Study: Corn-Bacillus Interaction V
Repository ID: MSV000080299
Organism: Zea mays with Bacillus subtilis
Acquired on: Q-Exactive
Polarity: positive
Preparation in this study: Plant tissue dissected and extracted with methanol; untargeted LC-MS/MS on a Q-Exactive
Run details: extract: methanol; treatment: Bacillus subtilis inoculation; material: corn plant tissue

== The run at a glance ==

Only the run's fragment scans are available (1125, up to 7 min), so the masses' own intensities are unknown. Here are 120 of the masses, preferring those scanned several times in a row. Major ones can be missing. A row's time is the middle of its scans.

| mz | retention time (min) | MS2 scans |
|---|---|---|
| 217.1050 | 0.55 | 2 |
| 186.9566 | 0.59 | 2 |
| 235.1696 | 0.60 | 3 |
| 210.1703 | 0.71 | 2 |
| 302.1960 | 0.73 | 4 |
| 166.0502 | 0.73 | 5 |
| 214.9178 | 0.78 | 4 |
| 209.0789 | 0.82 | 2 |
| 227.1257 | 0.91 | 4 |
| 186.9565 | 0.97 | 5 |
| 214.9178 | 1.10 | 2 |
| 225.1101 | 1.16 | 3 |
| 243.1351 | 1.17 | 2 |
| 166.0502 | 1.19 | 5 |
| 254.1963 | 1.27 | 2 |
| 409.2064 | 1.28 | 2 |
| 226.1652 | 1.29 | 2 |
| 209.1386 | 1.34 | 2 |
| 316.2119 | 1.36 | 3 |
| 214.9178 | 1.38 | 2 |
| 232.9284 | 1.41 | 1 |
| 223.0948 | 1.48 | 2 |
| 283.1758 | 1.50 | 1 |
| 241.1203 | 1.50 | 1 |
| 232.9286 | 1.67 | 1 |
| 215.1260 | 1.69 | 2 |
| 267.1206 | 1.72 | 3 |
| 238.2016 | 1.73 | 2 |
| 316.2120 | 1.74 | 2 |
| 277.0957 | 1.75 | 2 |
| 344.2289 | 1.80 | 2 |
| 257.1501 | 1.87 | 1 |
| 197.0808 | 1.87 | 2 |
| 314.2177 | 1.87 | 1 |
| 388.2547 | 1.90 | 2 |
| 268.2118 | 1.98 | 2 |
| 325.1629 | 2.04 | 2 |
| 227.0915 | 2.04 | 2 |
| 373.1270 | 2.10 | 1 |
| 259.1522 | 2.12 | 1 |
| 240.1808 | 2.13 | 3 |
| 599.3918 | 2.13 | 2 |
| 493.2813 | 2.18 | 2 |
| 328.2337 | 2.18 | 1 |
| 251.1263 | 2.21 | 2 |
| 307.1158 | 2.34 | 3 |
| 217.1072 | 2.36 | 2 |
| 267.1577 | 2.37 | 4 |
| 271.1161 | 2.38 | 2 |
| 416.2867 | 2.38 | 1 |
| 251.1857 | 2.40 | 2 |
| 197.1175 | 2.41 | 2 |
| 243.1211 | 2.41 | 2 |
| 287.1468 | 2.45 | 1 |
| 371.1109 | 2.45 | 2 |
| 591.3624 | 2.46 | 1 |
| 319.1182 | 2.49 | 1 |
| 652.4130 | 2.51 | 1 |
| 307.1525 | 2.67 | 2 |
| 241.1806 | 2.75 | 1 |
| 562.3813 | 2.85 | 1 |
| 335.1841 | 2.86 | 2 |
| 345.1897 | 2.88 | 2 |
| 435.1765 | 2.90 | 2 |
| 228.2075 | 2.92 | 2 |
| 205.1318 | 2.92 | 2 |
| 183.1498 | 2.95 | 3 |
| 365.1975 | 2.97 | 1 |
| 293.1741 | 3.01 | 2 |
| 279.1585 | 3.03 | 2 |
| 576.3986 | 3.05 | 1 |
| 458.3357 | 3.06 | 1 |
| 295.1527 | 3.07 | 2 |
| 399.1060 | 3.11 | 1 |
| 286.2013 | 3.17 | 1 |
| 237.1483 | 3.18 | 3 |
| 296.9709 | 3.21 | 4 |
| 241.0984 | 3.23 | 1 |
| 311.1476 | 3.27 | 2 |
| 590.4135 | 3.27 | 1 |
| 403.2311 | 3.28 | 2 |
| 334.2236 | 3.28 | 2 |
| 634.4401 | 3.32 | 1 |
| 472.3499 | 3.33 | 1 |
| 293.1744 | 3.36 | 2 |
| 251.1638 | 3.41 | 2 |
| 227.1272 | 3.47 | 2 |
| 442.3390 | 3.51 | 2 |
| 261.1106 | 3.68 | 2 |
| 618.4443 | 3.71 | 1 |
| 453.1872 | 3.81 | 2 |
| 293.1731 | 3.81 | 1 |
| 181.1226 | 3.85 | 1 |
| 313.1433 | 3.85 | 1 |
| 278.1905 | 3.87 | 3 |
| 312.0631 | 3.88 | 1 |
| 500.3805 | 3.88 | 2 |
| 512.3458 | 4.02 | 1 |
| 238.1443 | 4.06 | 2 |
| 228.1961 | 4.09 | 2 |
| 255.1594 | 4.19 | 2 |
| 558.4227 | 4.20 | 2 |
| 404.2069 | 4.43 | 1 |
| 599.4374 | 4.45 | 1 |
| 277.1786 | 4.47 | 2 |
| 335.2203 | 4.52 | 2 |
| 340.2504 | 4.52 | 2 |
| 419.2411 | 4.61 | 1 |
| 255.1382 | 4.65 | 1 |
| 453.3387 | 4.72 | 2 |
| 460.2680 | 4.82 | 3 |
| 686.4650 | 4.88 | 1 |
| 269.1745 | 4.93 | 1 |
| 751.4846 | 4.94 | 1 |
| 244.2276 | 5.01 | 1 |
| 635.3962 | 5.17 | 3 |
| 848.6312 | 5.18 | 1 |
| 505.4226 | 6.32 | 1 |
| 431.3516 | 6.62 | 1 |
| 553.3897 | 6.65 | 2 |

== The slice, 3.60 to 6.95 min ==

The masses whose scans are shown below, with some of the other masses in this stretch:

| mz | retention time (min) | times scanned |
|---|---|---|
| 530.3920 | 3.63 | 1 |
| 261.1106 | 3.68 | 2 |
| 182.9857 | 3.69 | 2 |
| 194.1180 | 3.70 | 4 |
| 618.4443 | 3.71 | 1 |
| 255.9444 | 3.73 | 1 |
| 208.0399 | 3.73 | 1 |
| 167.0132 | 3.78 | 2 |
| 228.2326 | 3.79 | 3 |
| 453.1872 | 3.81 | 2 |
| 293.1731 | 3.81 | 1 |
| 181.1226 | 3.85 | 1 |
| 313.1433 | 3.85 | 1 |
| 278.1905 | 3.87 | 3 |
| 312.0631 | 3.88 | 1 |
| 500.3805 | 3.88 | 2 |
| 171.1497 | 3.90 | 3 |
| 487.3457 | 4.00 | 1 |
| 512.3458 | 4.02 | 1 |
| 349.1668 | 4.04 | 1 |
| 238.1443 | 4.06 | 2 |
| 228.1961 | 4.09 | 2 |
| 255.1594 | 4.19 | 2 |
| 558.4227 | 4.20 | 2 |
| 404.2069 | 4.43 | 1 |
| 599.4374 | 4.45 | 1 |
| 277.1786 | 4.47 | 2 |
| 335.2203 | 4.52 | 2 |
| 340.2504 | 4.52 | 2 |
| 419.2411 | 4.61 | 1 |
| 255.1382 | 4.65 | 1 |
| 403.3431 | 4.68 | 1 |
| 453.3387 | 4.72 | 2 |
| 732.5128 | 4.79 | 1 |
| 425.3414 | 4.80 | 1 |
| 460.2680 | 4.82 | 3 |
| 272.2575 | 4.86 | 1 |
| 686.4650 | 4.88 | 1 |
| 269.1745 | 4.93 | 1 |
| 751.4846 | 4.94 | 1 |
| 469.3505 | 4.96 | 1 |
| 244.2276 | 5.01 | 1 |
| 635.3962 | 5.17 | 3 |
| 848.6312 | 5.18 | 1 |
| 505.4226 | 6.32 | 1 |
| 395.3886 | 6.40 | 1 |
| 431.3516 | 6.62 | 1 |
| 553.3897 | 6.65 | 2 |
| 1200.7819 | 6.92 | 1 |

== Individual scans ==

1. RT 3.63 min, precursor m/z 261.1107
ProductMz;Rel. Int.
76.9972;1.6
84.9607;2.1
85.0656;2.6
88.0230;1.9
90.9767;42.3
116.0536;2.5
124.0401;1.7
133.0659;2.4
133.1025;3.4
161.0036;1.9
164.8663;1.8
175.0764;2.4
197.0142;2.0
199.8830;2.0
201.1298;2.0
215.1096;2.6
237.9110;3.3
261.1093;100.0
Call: Likely inorganic or metal-containing ion. Estimated probability 0.80.

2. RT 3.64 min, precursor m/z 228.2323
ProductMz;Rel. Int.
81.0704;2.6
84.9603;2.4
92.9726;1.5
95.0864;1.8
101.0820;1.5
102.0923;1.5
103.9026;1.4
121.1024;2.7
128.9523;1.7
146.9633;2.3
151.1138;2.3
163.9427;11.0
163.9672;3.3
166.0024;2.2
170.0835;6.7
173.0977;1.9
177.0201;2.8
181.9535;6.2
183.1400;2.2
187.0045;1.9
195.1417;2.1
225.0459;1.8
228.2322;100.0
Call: Best ion formula, uncertain: C14H30NO+. This scan alone may not settle the call.

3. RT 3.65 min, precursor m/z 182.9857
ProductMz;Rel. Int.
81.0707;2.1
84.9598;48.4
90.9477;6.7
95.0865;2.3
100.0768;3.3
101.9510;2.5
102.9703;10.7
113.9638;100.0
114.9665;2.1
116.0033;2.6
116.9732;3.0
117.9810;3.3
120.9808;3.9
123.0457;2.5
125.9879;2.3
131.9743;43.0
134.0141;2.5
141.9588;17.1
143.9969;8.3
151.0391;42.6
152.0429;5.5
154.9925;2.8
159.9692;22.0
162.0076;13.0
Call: Likely inorganic or metal-containing ion. Estimated probability 0.80.

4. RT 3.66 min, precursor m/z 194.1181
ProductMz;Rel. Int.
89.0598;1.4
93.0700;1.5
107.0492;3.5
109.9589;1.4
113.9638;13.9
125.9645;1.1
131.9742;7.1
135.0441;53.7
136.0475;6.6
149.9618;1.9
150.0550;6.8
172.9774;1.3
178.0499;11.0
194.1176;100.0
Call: C11H16NO2+; most likely C11H15NO2 as [M+H]+. No structure assigned. Estimated probability 0.73.
Peaks:
  107.0492 C7H7O+
  135.0441 C8H7O2+
  150.0550 C8H8NO2+
  194.1176 C11H16NO2+ precursor

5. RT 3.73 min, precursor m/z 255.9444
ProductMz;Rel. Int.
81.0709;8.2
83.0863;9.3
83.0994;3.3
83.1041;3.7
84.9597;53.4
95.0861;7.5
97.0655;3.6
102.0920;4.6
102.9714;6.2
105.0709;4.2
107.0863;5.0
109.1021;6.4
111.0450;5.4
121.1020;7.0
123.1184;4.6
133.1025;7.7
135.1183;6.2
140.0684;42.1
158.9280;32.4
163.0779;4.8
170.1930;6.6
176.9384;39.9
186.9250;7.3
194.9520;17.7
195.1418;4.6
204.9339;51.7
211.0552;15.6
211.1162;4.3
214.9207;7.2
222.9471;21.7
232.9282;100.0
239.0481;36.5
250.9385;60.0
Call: Likely inorganic or metal-containing ion. Estimated probability 0.80.

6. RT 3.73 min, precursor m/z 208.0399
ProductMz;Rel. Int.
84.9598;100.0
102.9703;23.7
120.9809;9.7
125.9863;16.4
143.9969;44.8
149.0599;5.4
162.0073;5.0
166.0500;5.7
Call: Reads as calcium adduct ion (CaC7H10N3O2+). Estimated probability 0.80.

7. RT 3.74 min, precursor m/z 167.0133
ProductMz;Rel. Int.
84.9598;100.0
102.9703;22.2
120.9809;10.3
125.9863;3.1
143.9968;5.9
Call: Likely inorganic or metal-containing ion. Estimated probability 0.80.

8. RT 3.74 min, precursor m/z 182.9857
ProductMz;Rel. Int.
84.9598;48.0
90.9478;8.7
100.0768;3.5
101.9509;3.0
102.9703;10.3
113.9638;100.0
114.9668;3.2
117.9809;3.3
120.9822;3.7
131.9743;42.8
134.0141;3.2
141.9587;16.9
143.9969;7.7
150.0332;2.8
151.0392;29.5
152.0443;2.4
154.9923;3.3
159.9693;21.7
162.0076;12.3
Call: Likely inorganic or metal-containing ion. Estimated probability 0.80.

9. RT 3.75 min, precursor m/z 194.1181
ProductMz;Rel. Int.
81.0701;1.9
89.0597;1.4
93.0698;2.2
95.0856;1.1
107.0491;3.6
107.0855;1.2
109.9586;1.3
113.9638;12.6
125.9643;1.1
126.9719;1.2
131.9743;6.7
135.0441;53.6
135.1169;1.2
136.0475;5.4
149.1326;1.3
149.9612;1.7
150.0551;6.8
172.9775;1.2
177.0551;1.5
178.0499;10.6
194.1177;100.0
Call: C11H16NO2+; most likely C11H15NO2 as [M+H]+. No structure assigned. Estimated probability 0.73.
Peaks:
  93.0698 C7H9+
  107.0491 C7H7O+
  135.0441 C8H7O2+
  150.0551 C8H8NO2+
  194.1177 C11H16NO2+ precursor

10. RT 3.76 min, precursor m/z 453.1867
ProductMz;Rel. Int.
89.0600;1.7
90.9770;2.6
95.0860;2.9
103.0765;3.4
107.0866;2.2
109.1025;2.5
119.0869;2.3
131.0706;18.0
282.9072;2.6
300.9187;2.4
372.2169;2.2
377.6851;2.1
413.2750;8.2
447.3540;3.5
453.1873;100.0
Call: The ion is C24H30NaO7+. This ion alone may not settle the call.

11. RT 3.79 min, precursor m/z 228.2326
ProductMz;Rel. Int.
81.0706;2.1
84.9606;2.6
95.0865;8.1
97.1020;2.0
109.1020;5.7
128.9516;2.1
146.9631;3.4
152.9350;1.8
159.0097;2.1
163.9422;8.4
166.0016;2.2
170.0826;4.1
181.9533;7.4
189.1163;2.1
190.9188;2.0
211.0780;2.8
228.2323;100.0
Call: Best ion formula, uncertain: C14H30NO+.

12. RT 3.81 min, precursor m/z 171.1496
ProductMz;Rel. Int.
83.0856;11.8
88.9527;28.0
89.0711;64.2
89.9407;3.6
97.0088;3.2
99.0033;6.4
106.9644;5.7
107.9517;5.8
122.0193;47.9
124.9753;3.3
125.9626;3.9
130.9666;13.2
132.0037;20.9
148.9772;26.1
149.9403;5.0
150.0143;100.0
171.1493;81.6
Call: Best ion formula, uncertain: C9H19N2O+. This spectrum alone may not be enough to confirm it. Much of the strong signal is not assigned to this ion.

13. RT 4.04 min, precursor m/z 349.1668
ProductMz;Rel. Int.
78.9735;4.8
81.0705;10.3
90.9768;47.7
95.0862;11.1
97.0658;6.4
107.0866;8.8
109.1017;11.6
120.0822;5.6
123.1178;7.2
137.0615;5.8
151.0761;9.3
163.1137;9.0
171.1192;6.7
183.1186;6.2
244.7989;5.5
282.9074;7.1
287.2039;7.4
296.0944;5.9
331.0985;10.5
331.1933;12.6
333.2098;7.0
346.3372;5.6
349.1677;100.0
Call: Low-mass fragments fit 123.1178 C9H15+, 109.1017 C8H13+, 107.0866 C8H11+, 97.0658 C6H9O+, 95.0862 C7H11+, 81.0705 C6H9+.

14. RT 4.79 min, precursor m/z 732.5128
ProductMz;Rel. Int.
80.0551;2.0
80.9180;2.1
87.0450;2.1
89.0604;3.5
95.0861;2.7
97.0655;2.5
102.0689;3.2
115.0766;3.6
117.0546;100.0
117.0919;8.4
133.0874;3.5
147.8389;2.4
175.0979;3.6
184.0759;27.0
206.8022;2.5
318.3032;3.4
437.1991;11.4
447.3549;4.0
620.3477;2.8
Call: Low-mass fragments fit 117.0919 C6H13O2+, 117.0546 C5H9O3+.

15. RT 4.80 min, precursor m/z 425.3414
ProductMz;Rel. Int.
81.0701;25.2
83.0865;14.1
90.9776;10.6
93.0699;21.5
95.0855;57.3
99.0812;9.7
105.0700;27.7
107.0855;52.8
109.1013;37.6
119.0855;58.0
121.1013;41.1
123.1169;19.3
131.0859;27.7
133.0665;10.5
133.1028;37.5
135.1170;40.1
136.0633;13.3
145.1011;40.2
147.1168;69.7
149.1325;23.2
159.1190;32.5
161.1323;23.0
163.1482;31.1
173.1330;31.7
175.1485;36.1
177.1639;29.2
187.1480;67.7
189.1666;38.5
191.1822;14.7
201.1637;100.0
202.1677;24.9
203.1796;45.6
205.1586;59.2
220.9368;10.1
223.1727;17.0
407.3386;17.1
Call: Formula candidates: C29H45O2+, score 0.42. Low-mass fragments fit 173.1330 C13H17+, 163.1482 C12H19+, 161.1323 C12H17+, 149.1325 C11H17+, 147.1168 C11H15+, 145.1011 C11H13+, 135.1170 C10H15+, 131.0859 C10H11+, 123.1169 C9H15+, 121.1013 C9H13+, 119.0855 C9H11+, 109.1013 C8H13+, 107.0855 C8H11+, 105.0700 C8H9+, 99.0812 C6H11O+, 95.0855 C7H11+, 93.0699 C7H9+, 83.0865 C6H11+, 81.0701 C6H9+.

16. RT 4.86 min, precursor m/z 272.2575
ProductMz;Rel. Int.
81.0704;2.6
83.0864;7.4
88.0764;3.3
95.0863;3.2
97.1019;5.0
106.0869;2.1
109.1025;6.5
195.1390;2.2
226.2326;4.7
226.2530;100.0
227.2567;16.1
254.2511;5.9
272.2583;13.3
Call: [M+H]+ of C16H33NO2; a weak lead is 2-aminohexadecanoic acid, CCCCCCCCCCCCCCC(N)C(=O)O or something close to it. Estimated probability 0.50. Likely class: Carboxylic acids and derivatives.
Peaks:
  83.0864 C6H11+
  97.1019 C7H13+
  226.2530 C15H32N+
  272.2583 C16H34NO2+ precursor

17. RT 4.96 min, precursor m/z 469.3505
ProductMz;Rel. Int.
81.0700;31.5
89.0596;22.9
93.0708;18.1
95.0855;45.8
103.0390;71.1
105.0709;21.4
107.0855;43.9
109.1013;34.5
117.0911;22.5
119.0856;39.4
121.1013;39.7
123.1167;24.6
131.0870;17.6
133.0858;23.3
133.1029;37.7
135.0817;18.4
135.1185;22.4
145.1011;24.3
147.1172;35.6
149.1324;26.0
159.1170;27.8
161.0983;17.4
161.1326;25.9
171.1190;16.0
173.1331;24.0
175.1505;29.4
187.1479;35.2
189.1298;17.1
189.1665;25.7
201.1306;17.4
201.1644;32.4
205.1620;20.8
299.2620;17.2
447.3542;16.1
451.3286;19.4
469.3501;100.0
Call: C25H50NaO6+; most likely C25H50O6 as [M+Na]+. No structure assigned. This ion alone may not settle the call. Estimated probability 0.80.
Peaks:
  81.0700 C6H9+
  93.0708 C7H9+
  95.0855 C7H11+
  103.0390 C4H7O3+
  105.0709 C8H9+
  107.0855 C8H11+
  109.1013 C8H13+
  117.0911 C6H13O2+
  119.0856 C9H11+
  121.1013 C9H13+
  123.1167 C9H15+
  135.0817 C9H11O+
  145.1011 C11H13+
  147.1172 C11H15+
  149.1324 C11H17+
  159.1170 C12H15+
  161.1326 C12H17+
  173.1331 C13H17+
  187.1479 C14H19+
  201.1644 C15H21+
  469.3501 C25H50NaO6+ precursor

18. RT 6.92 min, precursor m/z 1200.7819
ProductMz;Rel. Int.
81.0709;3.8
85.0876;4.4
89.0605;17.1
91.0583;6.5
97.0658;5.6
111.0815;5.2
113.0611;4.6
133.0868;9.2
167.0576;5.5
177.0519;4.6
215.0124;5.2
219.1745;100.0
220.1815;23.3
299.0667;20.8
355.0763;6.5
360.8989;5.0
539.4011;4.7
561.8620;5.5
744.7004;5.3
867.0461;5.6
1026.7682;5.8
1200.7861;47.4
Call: [M+Na]+ of C73H108O12, probably Antioxidant 1010, CC(C)(C)c1cc(CCC(=O)OCC(COC(=O)CCc2cc(C(C)(C)C)c(O)c(C(C)(C)C)c2)(COC(=O)CCc2cc(C(C)(C)C)c(O)c(C(C)(C)C)c2)COC(=O)CCc2cc(C(C)(C)C)c(O)c(C(C)(C)C)c2)cc(C(C)(C)C)c1O. The selected precursor is its M+1 isotope peak. Estimated probability 0.89.

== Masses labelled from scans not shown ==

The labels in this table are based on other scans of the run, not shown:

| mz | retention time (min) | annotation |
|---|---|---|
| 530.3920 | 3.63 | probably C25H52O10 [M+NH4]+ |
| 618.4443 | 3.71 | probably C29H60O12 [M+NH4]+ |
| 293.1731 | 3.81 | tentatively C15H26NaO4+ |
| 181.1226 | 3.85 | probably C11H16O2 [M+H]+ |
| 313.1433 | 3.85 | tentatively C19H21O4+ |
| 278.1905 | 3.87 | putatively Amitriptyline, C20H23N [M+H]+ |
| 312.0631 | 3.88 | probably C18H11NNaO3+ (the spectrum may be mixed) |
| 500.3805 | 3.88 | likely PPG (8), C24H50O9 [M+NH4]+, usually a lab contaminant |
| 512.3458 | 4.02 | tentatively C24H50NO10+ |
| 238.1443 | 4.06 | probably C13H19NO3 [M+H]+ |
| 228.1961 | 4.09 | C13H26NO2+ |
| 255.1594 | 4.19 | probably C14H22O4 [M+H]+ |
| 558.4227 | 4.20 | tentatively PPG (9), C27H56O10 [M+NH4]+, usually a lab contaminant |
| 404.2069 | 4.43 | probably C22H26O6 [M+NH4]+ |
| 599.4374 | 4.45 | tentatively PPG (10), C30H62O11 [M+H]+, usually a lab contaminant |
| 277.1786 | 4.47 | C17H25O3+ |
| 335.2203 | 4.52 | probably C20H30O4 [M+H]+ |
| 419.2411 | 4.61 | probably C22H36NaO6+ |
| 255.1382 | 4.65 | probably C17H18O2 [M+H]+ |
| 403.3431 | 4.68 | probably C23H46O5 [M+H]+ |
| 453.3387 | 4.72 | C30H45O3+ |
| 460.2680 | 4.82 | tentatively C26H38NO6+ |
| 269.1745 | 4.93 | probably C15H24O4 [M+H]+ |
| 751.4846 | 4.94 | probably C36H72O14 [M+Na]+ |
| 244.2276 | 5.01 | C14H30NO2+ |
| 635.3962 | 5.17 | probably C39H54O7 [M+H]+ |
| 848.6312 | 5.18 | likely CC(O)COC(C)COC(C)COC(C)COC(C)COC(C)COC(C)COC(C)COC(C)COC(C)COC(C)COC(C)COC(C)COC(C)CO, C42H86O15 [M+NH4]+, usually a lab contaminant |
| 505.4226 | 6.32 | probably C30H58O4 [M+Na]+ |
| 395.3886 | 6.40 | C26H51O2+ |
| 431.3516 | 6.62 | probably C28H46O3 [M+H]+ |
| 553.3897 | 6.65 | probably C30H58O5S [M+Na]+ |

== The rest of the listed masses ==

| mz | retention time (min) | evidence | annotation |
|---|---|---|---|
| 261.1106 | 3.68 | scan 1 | probably an inorganic or metal-containing ion |
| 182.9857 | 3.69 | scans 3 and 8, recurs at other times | probably an inorganic or metal-containing ion (perhaps background, or a peak's tail) |
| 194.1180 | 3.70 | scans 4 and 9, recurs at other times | probably C11H15NO2 [M+H]+ (perhaps background, or a peak's tail) |
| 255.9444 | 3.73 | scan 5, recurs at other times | probably an inorganic or metal-containing ion (perhaps background, or a peak's tail) |
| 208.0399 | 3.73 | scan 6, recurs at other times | probably a calcium adduct ion (perhaps background, or a peak's tail) |
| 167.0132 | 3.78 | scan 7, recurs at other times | probably an inorganic or metal-containing ion (perhaps background, or a peak's tail) |
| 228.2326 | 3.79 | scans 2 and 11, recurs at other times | tentatively C14H30NO+ (perhaps background, or a peak's tail) |
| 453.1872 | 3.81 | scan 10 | probably C24H30NaO7+ |
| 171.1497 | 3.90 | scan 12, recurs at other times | tentatively C9H19N2O+ (the spectrum may be mixed) (perhaps background, or a peak's tail) |
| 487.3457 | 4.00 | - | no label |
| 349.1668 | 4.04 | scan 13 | no label |
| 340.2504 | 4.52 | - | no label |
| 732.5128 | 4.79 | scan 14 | no label |
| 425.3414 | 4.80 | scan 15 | no label |
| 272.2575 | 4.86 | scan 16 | tentatively 2-aminohexadecanoic acid or an isomer, C16H33NO2 [M+H]+ |
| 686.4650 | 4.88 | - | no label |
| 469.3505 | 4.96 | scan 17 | probably C25H50O6 [M+Na]+ |
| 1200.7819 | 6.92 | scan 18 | perhaps an isotope peak of C73H108NaO12+ |